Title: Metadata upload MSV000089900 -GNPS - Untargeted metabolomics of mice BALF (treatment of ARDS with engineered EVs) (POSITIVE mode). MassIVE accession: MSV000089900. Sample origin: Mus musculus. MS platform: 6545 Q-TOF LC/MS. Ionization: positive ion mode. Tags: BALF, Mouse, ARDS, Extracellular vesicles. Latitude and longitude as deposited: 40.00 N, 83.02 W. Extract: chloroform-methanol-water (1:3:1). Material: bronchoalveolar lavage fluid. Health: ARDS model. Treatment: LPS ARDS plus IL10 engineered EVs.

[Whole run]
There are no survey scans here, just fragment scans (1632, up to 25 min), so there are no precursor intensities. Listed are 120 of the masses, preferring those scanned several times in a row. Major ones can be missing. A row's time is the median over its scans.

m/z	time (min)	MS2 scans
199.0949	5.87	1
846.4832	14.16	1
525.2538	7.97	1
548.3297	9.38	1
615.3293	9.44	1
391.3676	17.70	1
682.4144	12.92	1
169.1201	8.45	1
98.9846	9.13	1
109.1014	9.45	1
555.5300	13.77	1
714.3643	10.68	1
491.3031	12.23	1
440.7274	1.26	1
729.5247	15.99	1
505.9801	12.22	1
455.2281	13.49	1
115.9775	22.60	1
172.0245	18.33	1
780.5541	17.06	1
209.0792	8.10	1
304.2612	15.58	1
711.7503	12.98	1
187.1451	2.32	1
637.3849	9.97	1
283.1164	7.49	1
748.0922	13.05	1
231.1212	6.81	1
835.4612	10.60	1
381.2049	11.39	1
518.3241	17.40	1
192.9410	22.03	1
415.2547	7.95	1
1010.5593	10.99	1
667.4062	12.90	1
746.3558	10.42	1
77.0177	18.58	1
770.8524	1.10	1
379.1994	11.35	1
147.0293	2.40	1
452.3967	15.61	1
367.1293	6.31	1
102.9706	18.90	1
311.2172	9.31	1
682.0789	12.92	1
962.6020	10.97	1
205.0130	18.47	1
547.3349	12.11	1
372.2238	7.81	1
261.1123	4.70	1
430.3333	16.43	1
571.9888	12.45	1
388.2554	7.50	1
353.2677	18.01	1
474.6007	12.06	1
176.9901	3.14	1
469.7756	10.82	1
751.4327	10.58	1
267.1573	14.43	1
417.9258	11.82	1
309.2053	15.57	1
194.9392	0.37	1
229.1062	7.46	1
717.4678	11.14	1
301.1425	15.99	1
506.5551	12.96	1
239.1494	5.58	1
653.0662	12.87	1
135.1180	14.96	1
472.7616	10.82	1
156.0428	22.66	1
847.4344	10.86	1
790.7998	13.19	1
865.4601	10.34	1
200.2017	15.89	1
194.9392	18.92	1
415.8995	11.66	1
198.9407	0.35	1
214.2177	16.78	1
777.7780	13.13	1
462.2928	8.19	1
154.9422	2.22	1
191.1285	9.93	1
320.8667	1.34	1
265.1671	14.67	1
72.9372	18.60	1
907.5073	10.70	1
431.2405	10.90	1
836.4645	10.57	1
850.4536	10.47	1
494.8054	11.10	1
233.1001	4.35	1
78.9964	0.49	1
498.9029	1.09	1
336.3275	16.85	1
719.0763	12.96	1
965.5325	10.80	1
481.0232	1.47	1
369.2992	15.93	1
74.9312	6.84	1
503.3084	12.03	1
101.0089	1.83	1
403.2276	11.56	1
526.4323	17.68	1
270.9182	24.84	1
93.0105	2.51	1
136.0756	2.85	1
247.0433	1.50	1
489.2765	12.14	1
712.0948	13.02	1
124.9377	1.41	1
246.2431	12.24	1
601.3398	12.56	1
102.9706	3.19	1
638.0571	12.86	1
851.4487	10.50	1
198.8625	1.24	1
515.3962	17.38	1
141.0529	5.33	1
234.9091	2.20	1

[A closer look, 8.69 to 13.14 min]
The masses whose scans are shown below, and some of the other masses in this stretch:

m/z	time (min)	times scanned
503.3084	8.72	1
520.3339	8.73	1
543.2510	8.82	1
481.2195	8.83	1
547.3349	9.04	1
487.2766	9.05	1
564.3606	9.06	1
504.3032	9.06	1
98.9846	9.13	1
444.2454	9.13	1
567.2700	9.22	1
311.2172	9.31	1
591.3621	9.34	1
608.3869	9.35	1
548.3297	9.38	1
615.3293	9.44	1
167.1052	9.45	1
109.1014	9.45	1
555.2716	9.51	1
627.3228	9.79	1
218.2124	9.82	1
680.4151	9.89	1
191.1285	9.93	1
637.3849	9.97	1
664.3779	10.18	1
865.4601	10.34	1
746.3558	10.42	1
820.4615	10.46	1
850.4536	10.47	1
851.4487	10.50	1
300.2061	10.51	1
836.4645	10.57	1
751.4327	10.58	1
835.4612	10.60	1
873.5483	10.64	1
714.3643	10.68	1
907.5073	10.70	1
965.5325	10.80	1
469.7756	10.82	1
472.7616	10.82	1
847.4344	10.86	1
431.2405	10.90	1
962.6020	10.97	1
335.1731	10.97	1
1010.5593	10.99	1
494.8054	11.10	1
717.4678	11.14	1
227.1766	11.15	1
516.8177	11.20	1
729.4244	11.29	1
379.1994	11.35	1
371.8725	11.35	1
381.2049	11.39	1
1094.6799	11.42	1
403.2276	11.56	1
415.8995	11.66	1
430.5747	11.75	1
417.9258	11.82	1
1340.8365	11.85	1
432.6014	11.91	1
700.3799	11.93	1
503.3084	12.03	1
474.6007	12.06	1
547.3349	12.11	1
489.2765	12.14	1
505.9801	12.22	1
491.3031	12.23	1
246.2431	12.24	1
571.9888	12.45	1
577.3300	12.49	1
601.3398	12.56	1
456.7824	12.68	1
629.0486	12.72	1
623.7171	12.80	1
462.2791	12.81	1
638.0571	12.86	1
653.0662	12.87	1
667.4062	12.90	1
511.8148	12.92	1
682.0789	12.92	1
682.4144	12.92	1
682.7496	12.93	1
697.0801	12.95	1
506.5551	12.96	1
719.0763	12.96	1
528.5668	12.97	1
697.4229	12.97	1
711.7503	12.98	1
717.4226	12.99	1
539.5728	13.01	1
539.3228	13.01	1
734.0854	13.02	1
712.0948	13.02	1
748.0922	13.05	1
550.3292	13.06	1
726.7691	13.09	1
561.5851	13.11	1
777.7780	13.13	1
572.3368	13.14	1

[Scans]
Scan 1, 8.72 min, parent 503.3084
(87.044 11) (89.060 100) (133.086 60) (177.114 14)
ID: [M+H]+ of C22H46O12, probably undecaethylene glycol, OCCOCCOCCOCCOCCOCCOCCOCCOCCOCCOCCO. This scan alone may not settle the call. (p = 0.90).
Chance of each structure for C22H46O12 [M+H]+:
- 90% undecaethylene glycol, OCCOCCOCCOCCOCCOCCOCCOCCOCCOCCOCCO
- 10% other
Annotated peaks:
- m/z 87.044 C4H7O2+
- m/z 89.060 C4H9O2+ (*CCOCCO)
- m/z 133.086 C6H13O3+ (*CCOCCOCCO)
- m/z 177.114 C8H17O4+ (*CCOCCOCCOCCO)

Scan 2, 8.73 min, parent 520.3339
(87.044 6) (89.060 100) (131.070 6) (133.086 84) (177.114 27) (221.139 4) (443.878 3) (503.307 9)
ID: Comes out with scan 1, and the two masses fit one molecule, C22H46O12, as [M+H]+ there and [M+NH4]+ here. Level 2: undecaethylene glycol | C22H46O12 | [M+NH4]+ | OCCOCCOCCOCCOCCOCCOCCOCCOCCOCCOCCO.
Annotated peaks:
- m/z 87.044 C4H7O2+
- m/z 89.060 C4H9O2+ (*CCOCCO)
- m/z 131.070 C6H11O3+
- m/z 133.086 C6H13O3+ (*CCOCCOCCO)
- m/z 177.114 C8H17O4+ (*CCOCCOCCOCCO)
- m/z 221.139 C10H21O5+ (*CCOCCOCCOCCOCCO)
- m/z 503.307 C22H47O12+

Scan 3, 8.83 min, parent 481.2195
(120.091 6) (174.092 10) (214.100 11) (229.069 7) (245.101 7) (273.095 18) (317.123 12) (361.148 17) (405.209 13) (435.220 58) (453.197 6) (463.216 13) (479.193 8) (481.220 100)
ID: Ranked ion formulas (unconfirmed): C24H34KN4O4+ 0.49.

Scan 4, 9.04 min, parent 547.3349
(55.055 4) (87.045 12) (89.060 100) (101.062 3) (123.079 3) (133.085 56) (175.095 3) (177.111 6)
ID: Likely dodecaethylene glycol, OCCOCCOCCOCCOCCOCCOCCOCCOCCOCCOCCOCCO or a close isomer (C24H50O13, [M+H]+). (p = 0.80).
Chance of each structure for C24H50O13 [M+H]+:
- 41% dodecaethylene glycol, OCCOCCOCCOCCOCCOCCOCCOCCOCCOCCOCCOCCO
- 59% other
Annotated peaks:
- m/z 87.045 C4H7O2+
- m/z 89.060 C4H9O2+
- m/z 133.085 C6H13O3+
- m/z 177.111 C8H17O4+

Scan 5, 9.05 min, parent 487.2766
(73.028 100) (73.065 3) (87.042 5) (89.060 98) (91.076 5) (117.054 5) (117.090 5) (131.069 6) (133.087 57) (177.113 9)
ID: The ion is C21H43O12+. This ion alone may not settle the call. (p = 0.94).
Annotated peaks:
- m/z 73.028 C3H5O2+
- m/z 89.060 C4H9O2+
- m/z 91.076 C4H11O2+
- m/z 117.054 C5H9O3+
- m/z 117.090 C6H13O2+
- m/z 133.087 C6H13O3+
- m/z 177.113 C8H17O4+

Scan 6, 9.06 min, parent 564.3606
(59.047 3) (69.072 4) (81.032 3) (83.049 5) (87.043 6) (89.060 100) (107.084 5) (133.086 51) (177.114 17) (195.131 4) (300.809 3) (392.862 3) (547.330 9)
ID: Comes out with scan 4, and together they fit one molecule, C24H50O13, as [M+H]+ there and [M+NH4]+ here. Level 3: C24H50O13 | [M+NH4]+ | dodecaethylene glycol or isomer | OCCOCCOCCOCCOCCOCCOCCOCCOCCOCCOCCOCCO.
Annotated peaks:
- m/z 87.043 C4H7O2+
- m/z 89.060 C4H9O2+
- m/z 133.086 C6H13O3+
- m/z 177.114 C8H17O4+

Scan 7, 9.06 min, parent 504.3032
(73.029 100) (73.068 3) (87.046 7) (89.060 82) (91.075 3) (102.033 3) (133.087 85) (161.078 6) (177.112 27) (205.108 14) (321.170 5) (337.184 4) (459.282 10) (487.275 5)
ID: Likely formula C21H42O12 ([M+NH4]+, ion C21H46NO12+). (p = 0.92).
Annotated peaks:
- m/z 73.029 C3H5O2+
- m/z 87.046 C4H7O2+
- m/z 89.060 C4H9O2+
- m/z 133.087 C6H13O3+
- m/z 177.112 C8H17O4+
- m/z 205.108 C9H17O5+
- m/z 459.282 C20H43O11+
- m/z 487.275 C21H43O12+

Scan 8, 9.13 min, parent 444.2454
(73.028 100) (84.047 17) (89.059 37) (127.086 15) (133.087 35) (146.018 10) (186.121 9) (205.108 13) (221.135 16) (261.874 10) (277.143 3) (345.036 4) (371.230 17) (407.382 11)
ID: No annotation.

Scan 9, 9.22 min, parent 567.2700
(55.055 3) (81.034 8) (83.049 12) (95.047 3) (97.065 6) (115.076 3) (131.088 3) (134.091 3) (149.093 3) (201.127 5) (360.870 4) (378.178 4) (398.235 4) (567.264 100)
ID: No confident match or formula.

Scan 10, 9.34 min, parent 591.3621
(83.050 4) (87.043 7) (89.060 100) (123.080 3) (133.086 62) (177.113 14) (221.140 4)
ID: Formula C26H54O14, ion [M+H]+. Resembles HO-PEG13-OH (OCCOCCOCCOCCOCCOCCOCCOCCOCCOCCOCCOCCOCCO) but not peak for peak; possibly an isomer.
Annotated peaks:
- m/z 87.043 C4H7O2+
- m/z 89.060 C4H9O2+
- m/z 133.086 C6H13O3+
- m/z 177.113 C8H17O4+
- m/z 221.140 C10H21O5+

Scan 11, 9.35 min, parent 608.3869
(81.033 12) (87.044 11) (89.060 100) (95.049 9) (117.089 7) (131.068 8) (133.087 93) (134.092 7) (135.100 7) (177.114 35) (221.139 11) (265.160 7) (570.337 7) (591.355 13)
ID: Comes out with scan 10, and together they fit one molecule, C26H54O14, as [M+H]+ there and [M+NH4]+ here. [M+NH4]+ of C26H54O14, probably HO-PEG13-OH, OCCOCCOCCOCCOCCOCCOCCOCCOCCOCCOCCOCCOCCO. This scan alone may not settle the call. (p = 0.79).
Chance of each structure for C26H54O14 [M+NH4]+:
- 79% HO-PEG13-OH, OCCOCCOCCOCCOCCOCCOCCOCCOCCOCCOCCOCCOCCO
- 21% other
Annotated peaks:
- m/z 81.033 C5H5O+
- m/z 87.044 C4H7O2+
- m/z 89.060 C4H9O2+ (*CCOCCO)
- m/z 95.049 C6H7O+
- m/z 133.087 C6H13O3+ (*CCOCCOCCO)
- m/z 177.114 C8H17O4+ (*CCOCCOCCOCCO)
- m/z 221.139 C10H21O5+ (*CCOCCOCCOCCOCCO)
- m/z 265.160 C19H21O+

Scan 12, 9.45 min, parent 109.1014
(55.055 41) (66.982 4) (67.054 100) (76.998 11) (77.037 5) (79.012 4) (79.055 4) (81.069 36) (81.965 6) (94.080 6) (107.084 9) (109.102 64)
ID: The ion is C8H13+. (p = 1.00).
Annotated peaks:
- m/z 55.055 C4H7+
- m/z 67.054 C5H7+
- m/z 81.069 C6H9+
- m/z 109.102 C8H13+ precursor

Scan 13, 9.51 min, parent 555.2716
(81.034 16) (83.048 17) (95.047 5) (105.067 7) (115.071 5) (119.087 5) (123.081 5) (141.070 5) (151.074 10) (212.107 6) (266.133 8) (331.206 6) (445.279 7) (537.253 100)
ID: Not annotated.

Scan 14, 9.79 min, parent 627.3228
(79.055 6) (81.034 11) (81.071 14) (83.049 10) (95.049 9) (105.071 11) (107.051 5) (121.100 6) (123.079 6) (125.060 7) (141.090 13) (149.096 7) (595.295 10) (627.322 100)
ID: Neutral losses: CH4O to 595.295.

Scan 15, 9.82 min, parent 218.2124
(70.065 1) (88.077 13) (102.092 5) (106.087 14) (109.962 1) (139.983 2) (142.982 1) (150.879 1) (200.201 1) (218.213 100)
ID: The ion is C12H28NO2+. (p = 1.00).
Annotated peaks:
- m/z 200.201 C12H26NO+
- m/z 218.213 C12H28NO2+ precursor

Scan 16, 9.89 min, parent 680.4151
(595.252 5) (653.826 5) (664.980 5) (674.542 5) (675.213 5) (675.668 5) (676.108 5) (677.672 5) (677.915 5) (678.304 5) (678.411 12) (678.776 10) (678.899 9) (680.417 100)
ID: Best ion formula, uncertain: C30H63O16+. What was isolated is the M+1 isotope of that ion.

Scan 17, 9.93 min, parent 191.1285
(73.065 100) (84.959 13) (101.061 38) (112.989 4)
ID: Likely formula C9H18O4 ([M+H]+, ion C9H19O4+). (p = 0.97).
Chance of each structure for C9H18O4 [M+H]+:
- 43% 1-(1-methoxypropan-2-yloxy)propan-2-yl acetate, COCC(C)OCC(C)OC(C)=O
- 6% 2-(1-methoxypropan-2-yloxy)propyl acetate, COCC(C)OC(C)COC(C)=O
- 4% 2-(2-methoxypropoxy)propyl acetate, COC(C)COC(C)COC(C)=O
- 47% other
Annotated peaks:
- m/z 73.065 C4H9O+
- m/z 101.061 C5H9O2+

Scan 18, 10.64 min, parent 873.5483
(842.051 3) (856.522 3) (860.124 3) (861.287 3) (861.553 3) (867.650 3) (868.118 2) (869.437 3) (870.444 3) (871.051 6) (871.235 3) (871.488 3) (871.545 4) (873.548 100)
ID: Neutral losses: NH3 to 856.522.

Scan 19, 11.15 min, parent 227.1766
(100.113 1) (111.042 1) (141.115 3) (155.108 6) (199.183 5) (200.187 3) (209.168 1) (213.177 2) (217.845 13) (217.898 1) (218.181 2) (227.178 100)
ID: Best ion formula, uncertain: C12H23N2O2+. This ion alone may not settle the call.

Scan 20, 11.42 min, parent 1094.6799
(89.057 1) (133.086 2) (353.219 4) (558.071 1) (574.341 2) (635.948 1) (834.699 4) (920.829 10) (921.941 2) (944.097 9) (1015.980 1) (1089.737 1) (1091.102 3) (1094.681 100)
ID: Best ion formula, uncertain: C48H102NO25+. What was isolated is the M+2 isotope of that ion.

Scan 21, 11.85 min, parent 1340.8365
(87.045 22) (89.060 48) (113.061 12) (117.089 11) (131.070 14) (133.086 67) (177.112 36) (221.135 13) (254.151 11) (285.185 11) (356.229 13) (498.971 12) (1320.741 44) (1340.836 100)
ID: Unknown.

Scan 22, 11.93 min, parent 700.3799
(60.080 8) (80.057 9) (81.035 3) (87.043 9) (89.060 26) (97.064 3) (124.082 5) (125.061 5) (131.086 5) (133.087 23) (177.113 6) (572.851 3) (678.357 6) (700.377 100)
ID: Unknown.

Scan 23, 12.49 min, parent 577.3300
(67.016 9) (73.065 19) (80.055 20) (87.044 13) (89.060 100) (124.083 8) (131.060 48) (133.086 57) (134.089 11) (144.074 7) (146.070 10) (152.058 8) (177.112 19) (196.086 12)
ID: Unknown.

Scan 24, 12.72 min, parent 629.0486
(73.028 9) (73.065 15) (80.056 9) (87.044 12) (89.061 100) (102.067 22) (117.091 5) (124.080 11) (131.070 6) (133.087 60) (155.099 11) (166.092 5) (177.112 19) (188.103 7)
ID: Unassigned.

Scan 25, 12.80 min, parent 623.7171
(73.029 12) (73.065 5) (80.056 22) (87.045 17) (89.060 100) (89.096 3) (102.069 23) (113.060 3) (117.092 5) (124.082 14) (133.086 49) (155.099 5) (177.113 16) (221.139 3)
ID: No confident match or formula.

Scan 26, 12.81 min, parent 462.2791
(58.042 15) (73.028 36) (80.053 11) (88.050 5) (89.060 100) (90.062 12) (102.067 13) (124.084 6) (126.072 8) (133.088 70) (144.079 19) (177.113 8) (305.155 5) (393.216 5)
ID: No confident match or formula.

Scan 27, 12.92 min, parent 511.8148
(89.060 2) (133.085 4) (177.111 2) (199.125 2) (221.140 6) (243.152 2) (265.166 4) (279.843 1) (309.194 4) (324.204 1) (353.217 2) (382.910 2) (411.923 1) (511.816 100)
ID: Unassigned.

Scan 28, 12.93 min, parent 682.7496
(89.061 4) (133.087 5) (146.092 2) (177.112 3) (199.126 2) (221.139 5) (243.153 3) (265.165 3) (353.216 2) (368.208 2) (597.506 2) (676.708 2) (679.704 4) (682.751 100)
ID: Not annotated.

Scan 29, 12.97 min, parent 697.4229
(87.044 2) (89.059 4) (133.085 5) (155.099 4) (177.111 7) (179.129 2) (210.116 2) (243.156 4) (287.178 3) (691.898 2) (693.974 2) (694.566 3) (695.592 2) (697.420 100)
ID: Unassigned.

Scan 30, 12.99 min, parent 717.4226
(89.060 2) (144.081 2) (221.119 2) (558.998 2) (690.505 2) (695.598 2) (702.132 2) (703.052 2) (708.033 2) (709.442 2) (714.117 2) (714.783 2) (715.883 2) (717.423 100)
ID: Not annotated.

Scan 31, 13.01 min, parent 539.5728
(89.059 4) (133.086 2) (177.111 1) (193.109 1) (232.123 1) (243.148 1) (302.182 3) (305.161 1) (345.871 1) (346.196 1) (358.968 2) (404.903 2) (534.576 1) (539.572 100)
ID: No annotation.

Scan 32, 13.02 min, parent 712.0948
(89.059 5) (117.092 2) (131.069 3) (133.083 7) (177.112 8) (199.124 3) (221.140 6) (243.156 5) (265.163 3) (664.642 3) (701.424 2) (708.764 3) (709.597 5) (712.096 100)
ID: Not annotated.

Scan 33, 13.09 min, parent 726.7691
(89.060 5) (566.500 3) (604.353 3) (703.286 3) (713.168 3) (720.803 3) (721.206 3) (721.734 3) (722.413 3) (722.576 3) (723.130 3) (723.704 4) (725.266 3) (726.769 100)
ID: Not annotated.

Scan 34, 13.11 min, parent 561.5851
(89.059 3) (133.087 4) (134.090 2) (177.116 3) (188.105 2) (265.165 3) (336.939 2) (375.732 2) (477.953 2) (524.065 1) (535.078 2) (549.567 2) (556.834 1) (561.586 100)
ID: Unknown.

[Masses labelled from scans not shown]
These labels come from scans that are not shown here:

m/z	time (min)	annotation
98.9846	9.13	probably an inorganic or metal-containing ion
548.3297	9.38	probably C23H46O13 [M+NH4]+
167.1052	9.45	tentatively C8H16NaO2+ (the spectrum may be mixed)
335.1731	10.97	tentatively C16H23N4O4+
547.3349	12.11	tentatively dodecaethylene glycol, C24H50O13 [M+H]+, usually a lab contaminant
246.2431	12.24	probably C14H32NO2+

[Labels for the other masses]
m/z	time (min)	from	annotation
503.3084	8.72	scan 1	likely undecaethylene glycol, C22H46O12 [M+H]+, usually a lab contaminant
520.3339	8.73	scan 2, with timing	probably [M+NH4]+ of the molecule that gives 503.3084 (likely undecaethylene glycol), usually a lab contaminant
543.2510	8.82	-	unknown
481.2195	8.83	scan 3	unknown
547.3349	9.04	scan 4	likely dodecaethylene glycol or an isomer, C24H50O13 [M+H]+, usually a lab contaminant
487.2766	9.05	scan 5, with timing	probably [M+H]+ of the molecule that gives 504.3032 (C21H42O12)
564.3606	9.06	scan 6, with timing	probably [M+NH4]+ of the molecule that gives 547.3349 (likely dodecaethylene glycol or an isomer), usually a lab contaminant
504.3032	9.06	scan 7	probably C21H42O12 [M+NH4]+
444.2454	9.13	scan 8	unknown
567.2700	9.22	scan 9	unknown
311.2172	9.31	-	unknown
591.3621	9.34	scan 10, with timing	probably [M+H]+ of the molecule that gives 608.3869 (likely HO-PEG13-OH), usually a lab contaminant
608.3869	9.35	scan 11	likely HO-PEG13-OH, C26H54O14 [M+NH4]+, usually a lab contaminant
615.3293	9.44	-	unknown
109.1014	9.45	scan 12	C8H13+
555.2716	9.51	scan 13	unknown
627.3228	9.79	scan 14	unknown
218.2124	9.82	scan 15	C12H28NO2+
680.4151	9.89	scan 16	perhaps an isotope peak of C30H63O16+
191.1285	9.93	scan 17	probably C9H18O4 [M+H]+
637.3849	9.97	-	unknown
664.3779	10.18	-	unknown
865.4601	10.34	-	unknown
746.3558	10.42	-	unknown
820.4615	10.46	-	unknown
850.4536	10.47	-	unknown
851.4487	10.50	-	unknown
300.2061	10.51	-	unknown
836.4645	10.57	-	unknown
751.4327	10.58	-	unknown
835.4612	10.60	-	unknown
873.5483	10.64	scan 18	unknown
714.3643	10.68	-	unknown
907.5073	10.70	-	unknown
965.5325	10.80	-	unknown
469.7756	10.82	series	probably a PEG-type polymer or detergent, one of a series with steps of C2H4O
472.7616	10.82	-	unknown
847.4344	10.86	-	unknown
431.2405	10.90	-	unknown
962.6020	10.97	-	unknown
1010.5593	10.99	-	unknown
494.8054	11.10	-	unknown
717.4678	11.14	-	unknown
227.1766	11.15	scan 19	tentatively C12H23N2O2+
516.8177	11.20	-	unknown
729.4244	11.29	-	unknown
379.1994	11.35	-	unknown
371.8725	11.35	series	probably a PEG-type polymer or detergent, one of a series with steps of C2H4O
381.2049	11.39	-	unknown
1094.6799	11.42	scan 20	perhaps an isotope peak of C48H102NO25+
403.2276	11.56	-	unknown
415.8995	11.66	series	probably a PEG-type polymer or detergent, one of a series with steps of C2H4O
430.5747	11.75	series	probably a PEG-type polymer or detergent, one of a series with steps of C2H4O
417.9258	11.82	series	probably a PEG-type polymer or detergent, one of a series with steps of C2H4O
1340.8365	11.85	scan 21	unknown
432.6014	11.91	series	probably a PEG-type polymer or detergent, one of a series with steps of C2H4O
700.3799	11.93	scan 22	unknown
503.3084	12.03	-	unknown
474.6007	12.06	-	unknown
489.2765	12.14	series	probably a PEG-type polymer or detergent, one of a series with steps of C2H4O
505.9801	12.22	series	probably a PEG-type polymer or detergent, one of a series with steps of C2H4O
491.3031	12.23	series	probably a PEG-type polymer or detergent, one of a series with steps of C2H4O
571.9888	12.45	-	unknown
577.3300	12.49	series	probably a PEG-type polymer or detergent, one of a series with steps of C2H4O
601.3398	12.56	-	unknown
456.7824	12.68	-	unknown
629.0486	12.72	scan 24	unknown
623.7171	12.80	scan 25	unknown
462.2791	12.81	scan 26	unknown
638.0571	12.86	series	probably a PEG-type polymer or detergent, one of a series with steps of C2H4O
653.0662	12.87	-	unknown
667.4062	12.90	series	probably a PEG-type polymer or detergent, one of a series with steps of C2H4O
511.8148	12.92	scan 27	unknown
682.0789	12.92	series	probably a PEG-type polymer or detergent, one of a series with steps of C2H4O
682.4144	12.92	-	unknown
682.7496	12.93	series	probably a PEG-type polymer or detergent, one of a series with steps of C2H4O
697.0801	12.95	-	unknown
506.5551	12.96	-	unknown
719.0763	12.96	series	probably a PEG-type polymer or detergent, one of a series with steps of C2H4O
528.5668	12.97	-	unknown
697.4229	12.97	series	probably a PEG-type polymer or detergent, one of a series with steps of C2H4O
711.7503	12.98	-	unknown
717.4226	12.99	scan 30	unknown
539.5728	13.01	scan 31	unknown
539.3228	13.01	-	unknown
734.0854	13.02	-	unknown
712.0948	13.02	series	probably a PEG-type polymer or detergent, one of a series with steps of C2H4O
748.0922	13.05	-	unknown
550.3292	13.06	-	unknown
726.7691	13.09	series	probably a PEG-type polymer or detergent, one of a series with steps of C2H4O
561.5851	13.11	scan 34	unknown
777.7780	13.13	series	probably a PEG-type polymer or detergent, one of a series with steps of C2H4O
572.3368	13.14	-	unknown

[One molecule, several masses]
- At 8.72 min, 2 masses probably come from one molecule, likely undecaethylene glycol (C22H46O12), usually a lab contaminant: 503.3084 [M+H]+ and 520.3339 [M+NH4]+.
- At 9.04 min, 2 masses probably come from one molecule, likely dodecaethylene glycol or an isomer (C24H50O13), usually a lab contaminant: 547.3349 [M+H]+ and 564.3606 [M+NH4]+.
- At 9.06 min, 2 masses probably come from one molecule, C21H42O12: 504.3032 [M+NH4]+ and 487.2766 [M+H]+.
- At 9.35 min, 2 masses probably come from one molecule, likely HO-PEG13-OH (C26H54O14), usually a lab contaminant: 608.3869 [M+NH4]+ and 591.3621 [M+H]+.